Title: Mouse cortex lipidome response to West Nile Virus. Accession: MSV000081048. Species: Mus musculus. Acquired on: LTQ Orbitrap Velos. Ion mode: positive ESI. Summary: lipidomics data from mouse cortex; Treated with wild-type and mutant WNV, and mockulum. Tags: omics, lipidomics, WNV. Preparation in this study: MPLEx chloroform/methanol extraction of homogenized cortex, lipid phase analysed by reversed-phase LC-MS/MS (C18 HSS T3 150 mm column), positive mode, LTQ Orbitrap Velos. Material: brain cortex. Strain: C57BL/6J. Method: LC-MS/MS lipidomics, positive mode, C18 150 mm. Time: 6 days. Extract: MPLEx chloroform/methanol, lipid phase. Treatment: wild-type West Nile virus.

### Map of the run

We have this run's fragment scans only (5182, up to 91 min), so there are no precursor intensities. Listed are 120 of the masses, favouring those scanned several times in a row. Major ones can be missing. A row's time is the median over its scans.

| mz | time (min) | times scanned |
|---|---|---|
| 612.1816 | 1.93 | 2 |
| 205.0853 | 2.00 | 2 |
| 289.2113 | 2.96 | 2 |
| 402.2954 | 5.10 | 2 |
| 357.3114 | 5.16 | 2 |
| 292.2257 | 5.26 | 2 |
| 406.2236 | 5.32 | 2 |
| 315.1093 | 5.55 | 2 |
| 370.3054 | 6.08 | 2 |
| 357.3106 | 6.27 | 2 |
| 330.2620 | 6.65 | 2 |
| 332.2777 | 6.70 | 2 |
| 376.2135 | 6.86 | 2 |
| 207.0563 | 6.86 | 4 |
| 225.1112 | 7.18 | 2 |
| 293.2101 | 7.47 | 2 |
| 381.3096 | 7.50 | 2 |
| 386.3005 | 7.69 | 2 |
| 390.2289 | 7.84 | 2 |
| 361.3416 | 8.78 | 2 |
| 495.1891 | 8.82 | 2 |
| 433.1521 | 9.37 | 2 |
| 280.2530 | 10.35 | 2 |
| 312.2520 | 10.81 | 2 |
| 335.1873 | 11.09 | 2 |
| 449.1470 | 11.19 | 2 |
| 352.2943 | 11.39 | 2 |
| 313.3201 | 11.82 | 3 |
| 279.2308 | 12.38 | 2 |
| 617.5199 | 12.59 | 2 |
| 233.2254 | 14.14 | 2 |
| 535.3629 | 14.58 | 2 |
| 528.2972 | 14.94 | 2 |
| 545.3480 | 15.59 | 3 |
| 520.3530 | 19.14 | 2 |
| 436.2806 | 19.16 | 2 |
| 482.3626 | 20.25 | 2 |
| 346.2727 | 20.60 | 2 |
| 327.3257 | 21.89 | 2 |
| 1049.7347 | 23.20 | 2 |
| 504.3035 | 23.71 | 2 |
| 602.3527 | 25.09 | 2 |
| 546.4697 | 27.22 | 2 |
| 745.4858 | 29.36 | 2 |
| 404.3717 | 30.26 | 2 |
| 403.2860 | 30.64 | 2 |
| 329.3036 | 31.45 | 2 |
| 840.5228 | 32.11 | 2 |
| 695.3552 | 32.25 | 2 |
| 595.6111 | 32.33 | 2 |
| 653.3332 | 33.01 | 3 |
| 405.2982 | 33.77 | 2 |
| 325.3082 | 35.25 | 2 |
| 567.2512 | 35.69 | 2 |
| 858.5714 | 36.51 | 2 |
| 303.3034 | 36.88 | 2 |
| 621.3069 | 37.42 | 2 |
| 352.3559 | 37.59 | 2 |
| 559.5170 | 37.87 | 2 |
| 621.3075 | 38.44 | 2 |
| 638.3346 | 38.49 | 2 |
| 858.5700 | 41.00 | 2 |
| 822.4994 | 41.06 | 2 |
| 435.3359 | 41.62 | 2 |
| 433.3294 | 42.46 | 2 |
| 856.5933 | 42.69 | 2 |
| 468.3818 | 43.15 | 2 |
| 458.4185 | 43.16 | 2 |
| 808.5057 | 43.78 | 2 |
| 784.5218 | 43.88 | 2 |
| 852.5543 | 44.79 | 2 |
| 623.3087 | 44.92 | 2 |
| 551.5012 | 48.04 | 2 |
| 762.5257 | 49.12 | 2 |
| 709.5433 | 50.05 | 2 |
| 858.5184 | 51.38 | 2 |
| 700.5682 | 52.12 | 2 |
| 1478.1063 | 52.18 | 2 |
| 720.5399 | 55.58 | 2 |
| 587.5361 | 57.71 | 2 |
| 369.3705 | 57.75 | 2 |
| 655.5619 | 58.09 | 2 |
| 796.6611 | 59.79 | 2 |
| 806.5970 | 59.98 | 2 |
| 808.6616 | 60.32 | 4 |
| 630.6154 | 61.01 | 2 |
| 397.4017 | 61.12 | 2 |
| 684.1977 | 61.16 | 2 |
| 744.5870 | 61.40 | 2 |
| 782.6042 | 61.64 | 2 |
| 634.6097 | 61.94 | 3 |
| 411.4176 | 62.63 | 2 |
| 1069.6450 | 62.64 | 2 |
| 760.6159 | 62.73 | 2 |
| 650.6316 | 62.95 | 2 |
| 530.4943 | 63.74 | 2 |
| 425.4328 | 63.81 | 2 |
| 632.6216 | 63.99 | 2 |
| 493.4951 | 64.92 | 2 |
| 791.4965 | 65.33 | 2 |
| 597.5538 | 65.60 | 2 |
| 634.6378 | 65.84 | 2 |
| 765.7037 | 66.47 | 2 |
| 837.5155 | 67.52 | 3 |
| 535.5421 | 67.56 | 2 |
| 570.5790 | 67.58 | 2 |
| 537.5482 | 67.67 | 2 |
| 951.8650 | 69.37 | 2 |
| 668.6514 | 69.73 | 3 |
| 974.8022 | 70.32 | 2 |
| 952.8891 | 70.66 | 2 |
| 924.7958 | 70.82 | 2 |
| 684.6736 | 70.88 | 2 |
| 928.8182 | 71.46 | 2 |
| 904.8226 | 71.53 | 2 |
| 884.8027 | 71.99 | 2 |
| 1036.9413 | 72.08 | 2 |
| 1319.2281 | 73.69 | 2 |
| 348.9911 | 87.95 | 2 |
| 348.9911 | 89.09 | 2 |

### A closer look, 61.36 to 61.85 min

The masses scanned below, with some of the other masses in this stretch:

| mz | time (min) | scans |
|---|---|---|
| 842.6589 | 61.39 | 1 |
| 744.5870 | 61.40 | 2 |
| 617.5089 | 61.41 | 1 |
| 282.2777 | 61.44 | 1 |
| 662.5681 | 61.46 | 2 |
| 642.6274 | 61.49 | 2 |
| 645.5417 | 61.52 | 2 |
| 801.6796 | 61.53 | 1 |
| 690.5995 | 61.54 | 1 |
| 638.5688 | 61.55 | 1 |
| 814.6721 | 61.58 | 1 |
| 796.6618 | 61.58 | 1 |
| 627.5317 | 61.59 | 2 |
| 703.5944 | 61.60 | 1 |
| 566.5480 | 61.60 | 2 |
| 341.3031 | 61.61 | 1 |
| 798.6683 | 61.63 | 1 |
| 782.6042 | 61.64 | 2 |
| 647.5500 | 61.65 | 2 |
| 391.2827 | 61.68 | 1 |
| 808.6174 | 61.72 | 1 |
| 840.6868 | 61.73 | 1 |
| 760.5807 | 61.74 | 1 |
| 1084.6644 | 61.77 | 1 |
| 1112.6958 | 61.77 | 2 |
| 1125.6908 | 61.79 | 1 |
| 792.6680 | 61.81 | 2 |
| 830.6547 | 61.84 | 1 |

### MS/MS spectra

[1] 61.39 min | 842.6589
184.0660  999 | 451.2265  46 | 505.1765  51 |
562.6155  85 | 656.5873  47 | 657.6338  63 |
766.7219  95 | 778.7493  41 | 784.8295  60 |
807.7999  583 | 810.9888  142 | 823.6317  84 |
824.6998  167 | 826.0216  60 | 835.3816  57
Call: Best ion formula, uncertain: C48H93NO8P+. A better scan would help confirm this.

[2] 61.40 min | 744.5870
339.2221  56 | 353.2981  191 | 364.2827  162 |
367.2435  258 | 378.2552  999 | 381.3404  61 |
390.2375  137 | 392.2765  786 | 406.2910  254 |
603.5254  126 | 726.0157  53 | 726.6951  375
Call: Best ion formula, uncertain: C42H83NO7P+.

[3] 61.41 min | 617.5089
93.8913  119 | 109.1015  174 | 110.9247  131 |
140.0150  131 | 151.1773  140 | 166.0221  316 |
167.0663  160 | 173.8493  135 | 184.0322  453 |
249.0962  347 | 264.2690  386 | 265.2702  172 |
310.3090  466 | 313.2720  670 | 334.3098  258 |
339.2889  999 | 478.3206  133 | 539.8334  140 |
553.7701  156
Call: The ion is C37H70NaO5+. A better scan would help confirm this.

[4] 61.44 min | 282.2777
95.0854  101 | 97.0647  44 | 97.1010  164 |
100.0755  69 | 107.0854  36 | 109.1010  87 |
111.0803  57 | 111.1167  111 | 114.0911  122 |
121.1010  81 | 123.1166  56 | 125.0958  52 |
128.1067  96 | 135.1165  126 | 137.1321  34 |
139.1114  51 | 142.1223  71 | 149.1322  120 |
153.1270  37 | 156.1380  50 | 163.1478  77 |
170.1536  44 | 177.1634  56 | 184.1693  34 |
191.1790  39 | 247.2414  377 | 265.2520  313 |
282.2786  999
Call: A weak lead: FA 18:1 amide, C18H35NO, [M+H]+. Estimated probability 0.53.
Fragment ions: m/z 95.0854 C7H11+ | m/z 97.0647 C6H9O+ | m/z 97.1010 C7H13+ | m/z 100.0755 C5H10NO+ | m/z 107.0854 C8H11+ | m/z 109.1010 C8H13+ | m/z 111.0803 C7H11O+ | m/z 111.1167 C8H15+ | m/z 114.0911 C6H12NO+ | m/z 121.1010 C9H13+ | m/z 123.1166 C9H15+ | m/z 125.0958 C8H13O+ | m/z 128.1067 C7H14NO+ | m/z 135.1165 C10H15+ | m/z 137.1321 C10H17+ | m/z 139.1114 C9H15O+ | m/z 142.1223 C8H16NO+ | m/z 149.1322 C11H17+ | m/z 153.1270 C10H17O+ | m/z 156.1380 C9H18NO+ | m/z 170.1536 C10H20NO+ | m/z 184.1693 C11H22NO+ loss of C7H14 | m/z 247.2414 C18H31+ loss of H2O + NH3 | m/z 265.2520 C18H33O+ loss of NH3 | m/z 282.2786 precursor

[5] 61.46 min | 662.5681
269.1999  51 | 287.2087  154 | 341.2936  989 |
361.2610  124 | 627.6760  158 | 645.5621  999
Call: The ion is C41H76NO5+. A better scan would help confirm this.

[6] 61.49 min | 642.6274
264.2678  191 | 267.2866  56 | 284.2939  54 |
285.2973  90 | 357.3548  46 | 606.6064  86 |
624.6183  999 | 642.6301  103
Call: Best ion formula, uncertain: C40H82NO4+. What was isolated is the M+2 isotope of that ion.

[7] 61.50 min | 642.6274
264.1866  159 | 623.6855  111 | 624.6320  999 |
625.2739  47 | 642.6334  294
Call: Likely inorganic or metal-containing ion. Estimated probability 0.65.

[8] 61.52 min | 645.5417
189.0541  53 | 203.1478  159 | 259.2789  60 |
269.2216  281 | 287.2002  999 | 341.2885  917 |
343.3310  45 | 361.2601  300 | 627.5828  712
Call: Best ion formula, uncertain: C41H73O5+. A better scan would help confirm this. Much of the strong signal is not assigned to this ion.

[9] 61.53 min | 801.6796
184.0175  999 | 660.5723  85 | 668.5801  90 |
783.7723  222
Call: Best ion formula, uncertain: C46H94N2O6P+. A better scan would help confirm this.

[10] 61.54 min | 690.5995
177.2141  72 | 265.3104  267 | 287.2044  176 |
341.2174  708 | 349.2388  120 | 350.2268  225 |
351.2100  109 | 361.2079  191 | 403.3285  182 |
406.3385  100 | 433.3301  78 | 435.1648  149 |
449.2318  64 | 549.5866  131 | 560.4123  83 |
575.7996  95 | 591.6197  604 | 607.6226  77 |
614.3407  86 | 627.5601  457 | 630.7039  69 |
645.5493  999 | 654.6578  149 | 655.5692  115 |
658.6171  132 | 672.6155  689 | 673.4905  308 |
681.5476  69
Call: Best ion formula, uncertain: C43H80NO5+. A better scan would help confirm this.

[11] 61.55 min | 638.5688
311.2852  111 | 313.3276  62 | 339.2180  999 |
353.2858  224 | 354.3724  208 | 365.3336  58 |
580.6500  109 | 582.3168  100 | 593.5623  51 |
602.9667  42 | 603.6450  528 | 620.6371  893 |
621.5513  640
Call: Best ion formula, uncertain: C39H76NO5+.

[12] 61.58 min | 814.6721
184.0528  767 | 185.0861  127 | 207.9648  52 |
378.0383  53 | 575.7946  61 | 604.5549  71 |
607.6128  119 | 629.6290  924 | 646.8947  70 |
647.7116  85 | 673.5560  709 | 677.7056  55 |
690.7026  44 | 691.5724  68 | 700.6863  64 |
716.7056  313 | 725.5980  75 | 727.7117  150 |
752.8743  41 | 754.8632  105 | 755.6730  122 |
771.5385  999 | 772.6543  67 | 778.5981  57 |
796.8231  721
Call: Best ion formula, uncertain: C47H92NO9+. Another ion of the same compound would help confirm this.

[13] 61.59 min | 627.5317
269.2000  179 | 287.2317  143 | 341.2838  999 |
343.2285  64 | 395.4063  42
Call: Best ion formula, uncertain: C41H71O4+.
Fragment ions: m/z 341.2838 C24H37O+

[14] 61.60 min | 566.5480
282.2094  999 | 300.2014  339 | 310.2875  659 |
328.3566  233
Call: The ion is C36H72NO3+. A better scan would help confirm this. Much of the strong signal is not assigned to this ion.

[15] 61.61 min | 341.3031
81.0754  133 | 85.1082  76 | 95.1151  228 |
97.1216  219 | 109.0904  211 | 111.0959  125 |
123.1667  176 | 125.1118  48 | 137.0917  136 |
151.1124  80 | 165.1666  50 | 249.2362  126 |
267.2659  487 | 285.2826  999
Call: Best ion formula, uncertain: C21H41O3+.

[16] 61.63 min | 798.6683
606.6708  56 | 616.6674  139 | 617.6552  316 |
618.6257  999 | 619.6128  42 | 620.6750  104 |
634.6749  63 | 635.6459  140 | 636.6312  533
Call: Best ion formula, uncertain: C47H90NO8+. What was isolated is the M+2 isotope of that ion.

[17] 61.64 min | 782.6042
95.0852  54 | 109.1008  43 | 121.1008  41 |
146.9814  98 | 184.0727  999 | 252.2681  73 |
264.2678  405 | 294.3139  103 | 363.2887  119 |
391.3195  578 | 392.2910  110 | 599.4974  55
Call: Best ion formula, uncertain: C45H85NO7P+. Estimated probability 0.77.
Fragment ions: m/z 95.0852 C7H11+ | m/z 109.1008 C8H13+ | m/z 121.1008 C9H13+ | m/z 184.0727 C5H15NO4P+ | m/z 252.2681 C17H34N+ | m/z 264.2678 C18H34N+ | m/z 294.3139 C20H40N+ | m/z 363.2887 C23H39O3+ | m/z 391.3195 C25H43O3+ | m/z 392.2910 C20H43NO4P+

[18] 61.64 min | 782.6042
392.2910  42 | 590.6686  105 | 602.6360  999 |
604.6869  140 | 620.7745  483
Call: Best ion formula, uncertain: C45H85NO7P+. A better scan would help confirm this. Estimated probability 0.58.
Fragment ions: m/z 392.2910 C20H43NO4P+

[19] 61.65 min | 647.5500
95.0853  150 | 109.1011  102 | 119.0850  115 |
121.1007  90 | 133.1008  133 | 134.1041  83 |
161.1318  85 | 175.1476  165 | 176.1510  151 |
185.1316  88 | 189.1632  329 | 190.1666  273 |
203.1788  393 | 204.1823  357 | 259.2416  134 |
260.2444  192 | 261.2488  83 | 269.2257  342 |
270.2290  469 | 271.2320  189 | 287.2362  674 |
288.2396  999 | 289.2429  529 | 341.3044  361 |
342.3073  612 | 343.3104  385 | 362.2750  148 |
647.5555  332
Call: Small ions: 161.1318 C12H17+, 133.1008 C10H13+, 121.1007 C9H13+, 119.0850 C9H11+, 109.1011 C8H13+, 95.0853 C7H11+. Formula: undetermined. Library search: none.

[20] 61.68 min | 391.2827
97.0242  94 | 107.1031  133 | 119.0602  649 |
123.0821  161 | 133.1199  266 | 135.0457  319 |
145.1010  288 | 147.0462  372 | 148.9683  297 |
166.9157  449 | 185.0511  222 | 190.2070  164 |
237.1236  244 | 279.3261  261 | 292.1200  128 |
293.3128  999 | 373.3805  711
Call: Best ion formula, uncertain: C24H39O4+. A better scan would help confirm this.

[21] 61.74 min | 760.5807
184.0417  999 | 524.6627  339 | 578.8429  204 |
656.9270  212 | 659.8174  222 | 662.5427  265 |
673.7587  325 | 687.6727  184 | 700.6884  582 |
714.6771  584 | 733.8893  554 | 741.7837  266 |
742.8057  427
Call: Best ion formula, uncertain: C42H83NO8P+.

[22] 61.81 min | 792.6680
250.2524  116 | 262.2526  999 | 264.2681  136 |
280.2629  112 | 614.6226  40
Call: A weak lead: HexCer 42:2;O2, C48H91NO8, [M+H-H2O]+. Estimated probability 0.61.
Fragment ions: m/z 250.2524 C17H32N+ | m/z 262.2526 C18H32N+ | m/z 264.2681 C18H34N+ | m/z 280.2629 C18H34NO+ | m/z 614.6226 C42H80NO+

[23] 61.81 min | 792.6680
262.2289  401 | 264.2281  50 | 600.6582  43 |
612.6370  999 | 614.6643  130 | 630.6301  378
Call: The ion is C48H90NO7+. A better scan would help confirm this.

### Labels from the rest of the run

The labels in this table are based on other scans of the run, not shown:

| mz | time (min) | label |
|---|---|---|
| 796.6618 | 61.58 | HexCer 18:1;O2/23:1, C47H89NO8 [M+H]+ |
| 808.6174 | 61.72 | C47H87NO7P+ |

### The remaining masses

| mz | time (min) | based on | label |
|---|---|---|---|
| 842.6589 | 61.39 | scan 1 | tentatively C48H93NO8P+ |
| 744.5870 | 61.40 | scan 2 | tentatively C42H83NO7P+ |
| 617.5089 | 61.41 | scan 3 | probably C37H70NaO5+ |
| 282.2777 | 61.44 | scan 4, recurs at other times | tentatively FA 18:1 amide, C18H35NO [M+H]+, usually a lab contaminant (perhaps background, or a peak's tail) |
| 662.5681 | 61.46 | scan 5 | probably C41H76NO5+ |
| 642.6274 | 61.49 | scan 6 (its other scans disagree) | perhaps an isotope peak of C40H82NO4+ |
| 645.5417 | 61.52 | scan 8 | tentatively C41H73O5+ (the spectrum may be mixed) |
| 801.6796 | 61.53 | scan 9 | tentatively C46H94N2O6P+ |
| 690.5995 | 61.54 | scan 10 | tentatively C43H80NO5+ |
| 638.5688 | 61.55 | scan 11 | tentatively C39H76NO5+ |
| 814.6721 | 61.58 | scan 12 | tentatively C47H92NO9+ |
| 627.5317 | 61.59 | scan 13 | tentatively C41H71O4+ |
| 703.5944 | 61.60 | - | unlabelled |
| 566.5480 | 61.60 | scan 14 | probably C36H72NO3+ (the spectrum may be mixed) |
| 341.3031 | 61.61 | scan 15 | tentatively C21H41O3+ |
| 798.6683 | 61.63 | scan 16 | perhaps an isotope peak of C47H90NO8+ |
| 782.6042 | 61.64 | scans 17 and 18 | tentatively C45H85NO7P+ |
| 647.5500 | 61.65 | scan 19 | unlabelled |
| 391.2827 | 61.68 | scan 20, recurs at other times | tentatively C24H39O4+ (perhaps background, or a peak's tail) |
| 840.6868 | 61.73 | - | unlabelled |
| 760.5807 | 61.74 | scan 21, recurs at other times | tentatively C42H83NO8P+ (perhaps background, or a peak's tail) |
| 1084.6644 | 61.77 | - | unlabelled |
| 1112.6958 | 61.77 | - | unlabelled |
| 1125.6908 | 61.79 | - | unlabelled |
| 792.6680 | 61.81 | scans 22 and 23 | tentatively HexCer 42:2;O2, C48H91NO8 [M+H-H2O]+ |
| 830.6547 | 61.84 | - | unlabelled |